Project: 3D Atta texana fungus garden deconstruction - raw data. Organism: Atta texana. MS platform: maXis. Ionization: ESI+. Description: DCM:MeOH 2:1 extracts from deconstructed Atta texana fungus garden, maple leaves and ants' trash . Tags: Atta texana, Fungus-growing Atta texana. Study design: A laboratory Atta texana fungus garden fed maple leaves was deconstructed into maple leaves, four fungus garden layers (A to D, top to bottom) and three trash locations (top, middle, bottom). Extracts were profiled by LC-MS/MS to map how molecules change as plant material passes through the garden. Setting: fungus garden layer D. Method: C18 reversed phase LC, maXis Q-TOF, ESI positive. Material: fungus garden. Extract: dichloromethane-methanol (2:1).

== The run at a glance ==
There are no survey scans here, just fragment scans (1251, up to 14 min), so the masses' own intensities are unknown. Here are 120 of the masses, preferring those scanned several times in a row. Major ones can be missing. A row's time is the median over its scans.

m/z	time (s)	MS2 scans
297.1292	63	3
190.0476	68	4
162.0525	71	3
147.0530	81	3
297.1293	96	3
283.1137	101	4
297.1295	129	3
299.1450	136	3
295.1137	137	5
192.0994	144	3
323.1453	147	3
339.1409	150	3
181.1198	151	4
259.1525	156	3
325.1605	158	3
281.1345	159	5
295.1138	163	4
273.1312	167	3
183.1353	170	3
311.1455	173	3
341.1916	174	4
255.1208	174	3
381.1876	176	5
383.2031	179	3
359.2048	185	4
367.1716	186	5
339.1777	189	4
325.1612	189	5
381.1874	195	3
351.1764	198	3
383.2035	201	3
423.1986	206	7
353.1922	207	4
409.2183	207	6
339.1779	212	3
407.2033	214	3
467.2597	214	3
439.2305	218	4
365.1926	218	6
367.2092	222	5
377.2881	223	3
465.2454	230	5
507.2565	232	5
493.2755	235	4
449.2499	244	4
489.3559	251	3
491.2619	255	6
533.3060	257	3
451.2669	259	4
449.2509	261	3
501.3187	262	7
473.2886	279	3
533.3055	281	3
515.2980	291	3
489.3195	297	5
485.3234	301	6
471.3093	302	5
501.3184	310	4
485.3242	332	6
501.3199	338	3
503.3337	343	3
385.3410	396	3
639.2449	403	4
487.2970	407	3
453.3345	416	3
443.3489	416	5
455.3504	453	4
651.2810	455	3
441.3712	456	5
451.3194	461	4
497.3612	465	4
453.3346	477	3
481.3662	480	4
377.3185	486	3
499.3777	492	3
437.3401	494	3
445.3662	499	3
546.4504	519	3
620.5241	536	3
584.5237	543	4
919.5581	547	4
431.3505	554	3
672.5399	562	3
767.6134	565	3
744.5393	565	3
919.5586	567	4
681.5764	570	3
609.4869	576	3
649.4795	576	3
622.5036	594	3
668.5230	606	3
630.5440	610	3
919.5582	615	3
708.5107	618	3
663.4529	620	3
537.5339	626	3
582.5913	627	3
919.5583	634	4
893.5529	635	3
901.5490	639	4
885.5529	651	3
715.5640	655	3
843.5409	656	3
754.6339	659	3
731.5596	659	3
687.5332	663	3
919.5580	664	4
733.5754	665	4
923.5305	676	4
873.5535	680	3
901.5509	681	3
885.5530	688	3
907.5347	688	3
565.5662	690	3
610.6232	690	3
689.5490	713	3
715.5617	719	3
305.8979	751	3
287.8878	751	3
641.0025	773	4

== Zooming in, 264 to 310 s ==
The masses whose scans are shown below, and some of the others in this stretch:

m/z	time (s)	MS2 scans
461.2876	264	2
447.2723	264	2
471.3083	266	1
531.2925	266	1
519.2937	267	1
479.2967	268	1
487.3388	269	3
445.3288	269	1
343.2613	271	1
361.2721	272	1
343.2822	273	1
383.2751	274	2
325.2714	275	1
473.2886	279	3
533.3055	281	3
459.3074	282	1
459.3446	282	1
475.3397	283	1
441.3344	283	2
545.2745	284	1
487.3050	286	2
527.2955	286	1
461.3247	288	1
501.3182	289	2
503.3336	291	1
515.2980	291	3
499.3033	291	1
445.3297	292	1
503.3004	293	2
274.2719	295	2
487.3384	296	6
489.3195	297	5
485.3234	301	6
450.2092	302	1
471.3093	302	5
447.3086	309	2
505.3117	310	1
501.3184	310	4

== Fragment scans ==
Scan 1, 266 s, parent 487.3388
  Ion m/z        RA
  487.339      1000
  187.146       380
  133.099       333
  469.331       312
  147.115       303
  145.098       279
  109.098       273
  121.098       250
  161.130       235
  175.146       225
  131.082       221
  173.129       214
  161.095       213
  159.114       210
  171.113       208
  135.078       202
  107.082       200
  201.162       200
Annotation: Composition C30H47O5+; not identified further. This scan alone may not settle the call. Much of the strong signal is not assigned to this ion.

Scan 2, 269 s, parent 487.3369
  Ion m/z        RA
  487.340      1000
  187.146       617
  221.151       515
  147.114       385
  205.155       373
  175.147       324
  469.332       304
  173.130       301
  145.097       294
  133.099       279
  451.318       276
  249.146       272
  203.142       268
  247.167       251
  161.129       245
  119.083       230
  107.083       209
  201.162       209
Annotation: Precursor loses 2 H2O to 451.318. Formula: undetermined. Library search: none.

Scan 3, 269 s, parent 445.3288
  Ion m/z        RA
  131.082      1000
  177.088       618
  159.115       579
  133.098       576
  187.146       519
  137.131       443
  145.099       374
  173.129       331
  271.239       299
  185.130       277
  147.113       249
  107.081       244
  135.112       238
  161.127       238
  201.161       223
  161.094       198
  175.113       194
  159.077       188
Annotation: Ion formula probably C28H45O4+. This scan alone may not settle the call. Much of the strong signal is not assigned to this ion.

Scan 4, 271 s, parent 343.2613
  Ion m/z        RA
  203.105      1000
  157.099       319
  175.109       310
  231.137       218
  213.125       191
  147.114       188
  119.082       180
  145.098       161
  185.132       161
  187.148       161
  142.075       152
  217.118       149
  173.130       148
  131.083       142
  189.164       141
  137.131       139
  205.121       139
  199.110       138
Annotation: Ion formula probably C23H35O2+. This scan alone may not settle the call. Much of the strong signal is not assigned to this ion.

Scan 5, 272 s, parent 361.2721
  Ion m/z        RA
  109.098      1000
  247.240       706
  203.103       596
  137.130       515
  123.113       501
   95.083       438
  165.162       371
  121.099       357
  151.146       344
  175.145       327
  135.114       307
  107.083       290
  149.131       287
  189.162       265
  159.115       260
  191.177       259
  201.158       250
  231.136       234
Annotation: Ion formula probably C23H37O3+. Another ion of the same compound would help confirm this. Much of the strong signal is not assigned to this ion.

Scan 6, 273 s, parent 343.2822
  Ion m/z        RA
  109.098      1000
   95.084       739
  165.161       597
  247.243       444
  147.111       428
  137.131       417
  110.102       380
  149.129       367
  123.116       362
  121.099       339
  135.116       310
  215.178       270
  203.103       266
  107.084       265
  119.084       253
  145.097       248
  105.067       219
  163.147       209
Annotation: Composition C20H39O4+; not identified further. This scan alone may not settle the call. Much of the strong signal is not assigned to this ion.

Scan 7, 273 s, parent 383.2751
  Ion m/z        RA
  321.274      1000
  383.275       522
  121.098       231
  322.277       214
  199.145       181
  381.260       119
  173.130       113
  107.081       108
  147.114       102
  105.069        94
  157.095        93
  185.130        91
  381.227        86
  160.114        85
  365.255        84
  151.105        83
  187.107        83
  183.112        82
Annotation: Ion formula probably C20H40NaO5+. Another ion of the same compound would help confirm this.

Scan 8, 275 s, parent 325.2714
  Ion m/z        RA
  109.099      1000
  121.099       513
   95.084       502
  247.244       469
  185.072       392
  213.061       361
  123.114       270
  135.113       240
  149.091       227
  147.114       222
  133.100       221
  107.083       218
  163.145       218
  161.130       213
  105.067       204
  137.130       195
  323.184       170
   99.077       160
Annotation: Ion formula probably C20H37O3+. This scan alone may not settle the call. Much of the strong signal is not assigned to this ion.

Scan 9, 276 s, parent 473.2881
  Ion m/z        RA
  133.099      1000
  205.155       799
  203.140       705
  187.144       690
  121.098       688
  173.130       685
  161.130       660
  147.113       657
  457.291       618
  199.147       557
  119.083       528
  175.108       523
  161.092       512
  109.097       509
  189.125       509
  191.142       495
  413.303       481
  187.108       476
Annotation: Ion formula probably C28H41O6+. This scan alone may not settle the call. Much of the strong signal is not assigned to this ion.

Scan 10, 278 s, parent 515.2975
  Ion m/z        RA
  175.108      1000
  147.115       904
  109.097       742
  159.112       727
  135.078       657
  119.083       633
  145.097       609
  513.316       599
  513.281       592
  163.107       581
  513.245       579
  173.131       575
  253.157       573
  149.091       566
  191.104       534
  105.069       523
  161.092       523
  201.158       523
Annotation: Ion formula probably C28H44NaO7+.

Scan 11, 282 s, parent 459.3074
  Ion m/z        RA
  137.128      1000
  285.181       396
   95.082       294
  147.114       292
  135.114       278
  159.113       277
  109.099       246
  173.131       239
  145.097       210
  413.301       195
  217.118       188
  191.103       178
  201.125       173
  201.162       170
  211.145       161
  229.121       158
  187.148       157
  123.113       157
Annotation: Precursor loses CH2O2 to 413.301. Low-mass fragments fit 159.113 C7H15N2O2+. Formula: undetermined. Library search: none.

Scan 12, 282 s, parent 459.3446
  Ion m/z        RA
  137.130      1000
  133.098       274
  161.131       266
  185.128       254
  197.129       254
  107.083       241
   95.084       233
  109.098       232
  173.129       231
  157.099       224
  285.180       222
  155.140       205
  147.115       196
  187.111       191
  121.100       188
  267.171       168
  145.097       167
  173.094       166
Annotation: Composition C29H47O4+; not identified further. This scan alone may not settle the call. Much of the strong signal is not assigned to this ion.

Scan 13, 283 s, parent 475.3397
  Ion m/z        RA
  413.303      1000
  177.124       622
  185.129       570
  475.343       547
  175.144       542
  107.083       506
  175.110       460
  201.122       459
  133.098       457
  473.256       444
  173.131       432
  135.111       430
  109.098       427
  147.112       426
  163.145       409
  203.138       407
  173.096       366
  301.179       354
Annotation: Composition C29H47O5+; not identified further. Much of the strong signal is not assigned to this ion.

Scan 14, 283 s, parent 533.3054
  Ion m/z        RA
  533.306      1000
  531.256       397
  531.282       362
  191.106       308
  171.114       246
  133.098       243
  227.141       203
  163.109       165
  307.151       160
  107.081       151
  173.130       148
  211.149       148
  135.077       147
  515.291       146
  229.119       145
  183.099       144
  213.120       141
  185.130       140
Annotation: Ion formula probably C28H46NaO8+. This scan alone may not settle the call.

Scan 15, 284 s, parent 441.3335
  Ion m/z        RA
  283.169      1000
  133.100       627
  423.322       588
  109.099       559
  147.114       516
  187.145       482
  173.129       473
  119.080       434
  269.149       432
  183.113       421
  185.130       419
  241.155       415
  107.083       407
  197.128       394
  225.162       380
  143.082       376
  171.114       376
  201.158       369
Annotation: Ion formula probably C29H45O3+. This scan alone may not settle the call. Much of the strong signal is not assigned to this ion.

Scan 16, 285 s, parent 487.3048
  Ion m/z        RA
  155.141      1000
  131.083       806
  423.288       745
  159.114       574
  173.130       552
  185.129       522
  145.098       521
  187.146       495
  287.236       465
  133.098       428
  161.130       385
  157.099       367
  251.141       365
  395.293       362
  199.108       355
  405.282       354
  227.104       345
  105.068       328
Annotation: Composition C29H43O6+; not identified further. This scan alone may not settle the call. Much of the strong signal is not assigned to this ion.

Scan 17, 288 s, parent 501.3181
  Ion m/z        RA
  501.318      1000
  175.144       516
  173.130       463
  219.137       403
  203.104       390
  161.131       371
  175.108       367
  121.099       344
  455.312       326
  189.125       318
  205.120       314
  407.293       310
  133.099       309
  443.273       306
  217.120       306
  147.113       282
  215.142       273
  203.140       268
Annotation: Composition C30H45O6+; not identified further. This scan alone may not settle the call. Much of the strong signal is not assigned to this ion.

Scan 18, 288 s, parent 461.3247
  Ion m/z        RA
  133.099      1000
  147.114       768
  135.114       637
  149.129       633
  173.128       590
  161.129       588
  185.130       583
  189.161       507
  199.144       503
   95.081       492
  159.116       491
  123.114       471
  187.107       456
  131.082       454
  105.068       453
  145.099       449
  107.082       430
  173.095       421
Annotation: Composition C28H45O5+; not identified further. Much of the strong signal is not assigned to this ion.

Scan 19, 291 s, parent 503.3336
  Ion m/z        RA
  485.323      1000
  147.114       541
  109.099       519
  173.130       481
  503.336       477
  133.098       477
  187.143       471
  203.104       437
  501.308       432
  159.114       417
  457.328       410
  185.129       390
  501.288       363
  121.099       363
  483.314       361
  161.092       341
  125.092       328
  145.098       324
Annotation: Ion formula probably C30H47O6+. This scan alone may not settle the call. Much of the strong signal is not assigned to this ion.

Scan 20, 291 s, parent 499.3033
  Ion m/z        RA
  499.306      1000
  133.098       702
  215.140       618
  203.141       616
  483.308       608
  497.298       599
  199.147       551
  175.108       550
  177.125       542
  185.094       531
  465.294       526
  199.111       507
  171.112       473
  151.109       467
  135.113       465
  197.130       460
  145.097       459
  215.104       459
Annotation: Ion formula probably C30H43O6+. This scan alone may not settle the call. Much of the strong signal is not assigned to this ion.

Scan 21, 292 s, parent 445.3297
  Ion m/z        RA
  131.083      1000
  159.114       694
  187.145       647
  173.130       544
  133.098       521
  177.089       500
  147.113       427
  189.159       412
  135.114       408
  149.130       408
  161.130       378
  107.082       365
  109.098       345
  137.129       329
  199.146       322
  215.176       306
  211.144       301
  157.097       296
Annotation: Composition C28H45O4+; not identified further. This scan alone may not settle the call. Much of the strong signal is not assigned to this ion.

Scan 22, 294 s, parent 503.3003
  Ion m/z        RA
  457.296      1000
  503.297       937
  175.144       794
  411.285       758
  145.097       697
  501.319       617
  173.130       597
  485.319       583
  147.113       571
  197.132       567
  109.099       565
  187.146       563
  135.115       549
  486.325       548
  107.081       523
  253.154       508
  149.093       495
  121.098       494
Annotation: Composition C29H43O7+; not identified further. Much of the strong signal is not assigned to this ion.

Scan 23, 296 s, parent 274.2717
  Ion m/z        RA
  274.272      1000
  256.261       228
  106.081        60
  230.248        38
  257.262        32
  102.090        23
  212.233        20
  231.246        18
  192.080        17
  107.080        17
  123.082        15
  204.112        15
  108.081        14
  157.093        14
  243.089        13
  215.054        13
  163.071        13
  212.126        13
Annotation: Precursor loses H2O to 256.261. Formula: undetermined. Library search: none.

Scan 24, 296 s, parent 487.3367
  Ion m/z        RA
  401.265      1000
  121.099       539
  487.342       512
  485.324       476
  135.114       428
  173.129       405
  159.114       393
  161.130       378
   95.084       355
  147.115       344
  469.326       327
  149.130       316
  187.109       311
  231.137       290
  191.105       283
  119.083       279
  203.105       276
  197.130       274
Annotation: Precursor loses H2O to 469.326. Formula: undetermined. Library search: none.

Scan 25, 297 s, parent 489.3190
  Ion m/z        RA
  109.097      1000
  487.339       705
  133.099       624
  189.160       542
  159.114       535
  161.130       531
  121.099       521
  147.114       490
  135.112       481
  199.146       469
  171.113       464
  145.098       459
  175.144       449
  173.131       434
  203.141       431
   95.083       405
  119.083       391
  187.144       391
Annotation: Ion formula probably C29H45O6+. This scan alone may not settle the call. Much of the strong signal is not assigned to this ion.

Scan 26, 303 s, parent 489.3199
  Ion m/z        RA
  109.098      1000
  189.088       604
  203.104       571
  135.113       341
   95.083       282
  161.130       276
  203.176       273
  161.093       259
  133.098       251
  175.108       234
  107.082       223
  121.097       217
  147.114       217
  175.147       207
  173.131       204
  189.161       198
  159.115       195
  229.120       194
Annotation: Ion formula probably C27H46NaO6+. This scan alone may not settle the call. Confidence 0.79.
Peak formulas, by exact mass:
  229.120 = C13H18NaO2+
  203.104 = C11H16NaO2+
  189.088 = C10H14NaO2+
  161.093 = C9H14NaO+

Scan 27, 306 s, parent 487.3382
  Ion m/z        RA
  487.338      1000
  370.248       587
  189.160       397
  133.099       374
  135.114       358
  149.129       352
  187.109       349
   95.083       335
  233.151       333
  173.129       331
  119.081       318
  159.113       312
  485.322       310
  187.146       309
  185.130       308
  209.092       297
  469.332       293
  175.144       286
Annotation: Ion formula probably C30H47O5+. This scan alone may not settle the call. Much of the strong signal is not assigned to this ion.

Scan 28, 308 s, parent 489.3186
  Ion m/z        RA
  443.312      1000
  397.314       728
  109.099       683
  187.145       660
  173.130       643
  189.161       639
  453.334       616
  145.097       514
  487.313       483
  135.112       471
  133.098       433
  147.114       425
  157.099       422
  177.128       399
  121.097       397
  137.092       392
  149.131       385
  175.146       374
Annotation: Ion formula probably C27H46NaO6+. Confidence 0.84.
Peak formulas, by exact mass:
  443.312 = C26H44NaO4+
  177.128 = C12H17O+

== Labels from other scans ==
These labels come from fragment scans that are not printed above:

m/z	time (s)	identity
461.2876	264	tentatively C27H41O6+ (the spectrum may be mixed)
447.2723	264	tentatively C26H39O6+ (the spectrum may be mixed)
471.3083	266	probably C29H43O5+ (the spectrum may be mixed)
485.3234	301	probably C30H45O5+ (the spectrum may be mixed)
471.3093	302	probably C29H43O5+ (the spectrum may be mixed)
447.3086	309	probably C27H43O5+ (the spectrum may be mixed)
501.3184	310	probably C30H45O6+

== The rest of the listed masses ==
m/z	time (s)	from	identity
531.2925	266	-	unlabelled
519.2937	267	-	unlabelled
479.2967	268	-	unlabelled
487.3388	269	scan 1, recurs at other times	probably C30H47O5+ (the spectrum may be mixed) (perhaps background, or a peak's tail)
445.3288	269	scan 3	tentatively C28H45O4+ (the spectrum may be mixed)
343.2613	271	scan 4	tentatively C23H35O2+ (the spectrum may be mixed)
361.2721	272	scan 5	tentatively C23H37O3+ (the spectrum may be mixed)
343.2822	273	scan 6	probably C20H39O4+ (the spectrum may be mixed)
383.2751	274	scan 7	tentatively C20H40NaO5+
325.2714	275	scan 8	tentatively C20H37O3+ (the spectrum may be mixed)
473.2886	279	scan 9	tentatively C28H41O6+ (the spectrum may be mixed)
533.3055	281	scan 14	tentatively C28H46NaO8+
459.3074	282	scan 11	unlabelled
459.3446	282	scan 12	probably C29H47O4+ (the spectrum may be mixed)
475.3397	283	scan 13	probably C29H47O5+ (the spectrum may be mixed)
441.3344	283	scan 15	tentatively C29H45O3+ (the spectrum may be mixed)
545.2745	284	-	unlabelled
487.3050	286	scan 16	probably C29H43O6+ (the spectrum may be mixed)
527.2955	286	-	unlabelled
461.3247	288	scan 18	probably C28H45O5+ (the spectrum may be mixed)
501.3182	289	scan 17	probably C30H45O6+ (the spectrum may be mixed)
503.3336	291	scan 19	tentatively C30H47O6+ (the spectrum may be mixed)
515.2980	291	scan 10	tentatively C28H44NaO7+
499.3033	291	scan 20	tentatively C30H43O6+ (the spectrum may be mixed)
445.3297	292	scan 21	probably C28H45O4+ (the spectrum may be mixed)
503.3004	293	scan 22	probably C29H43O7+ (the spectrum may be mixed)
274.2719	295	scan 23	unlabelled
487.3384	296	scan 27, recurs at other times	tentatively C30H47O5+ (the spectrum may be mixed) (perhaps background, or a peak's tail)
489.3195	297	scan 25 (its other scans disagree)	tentatively C29H45O6+ (the spectrum may be mixed)
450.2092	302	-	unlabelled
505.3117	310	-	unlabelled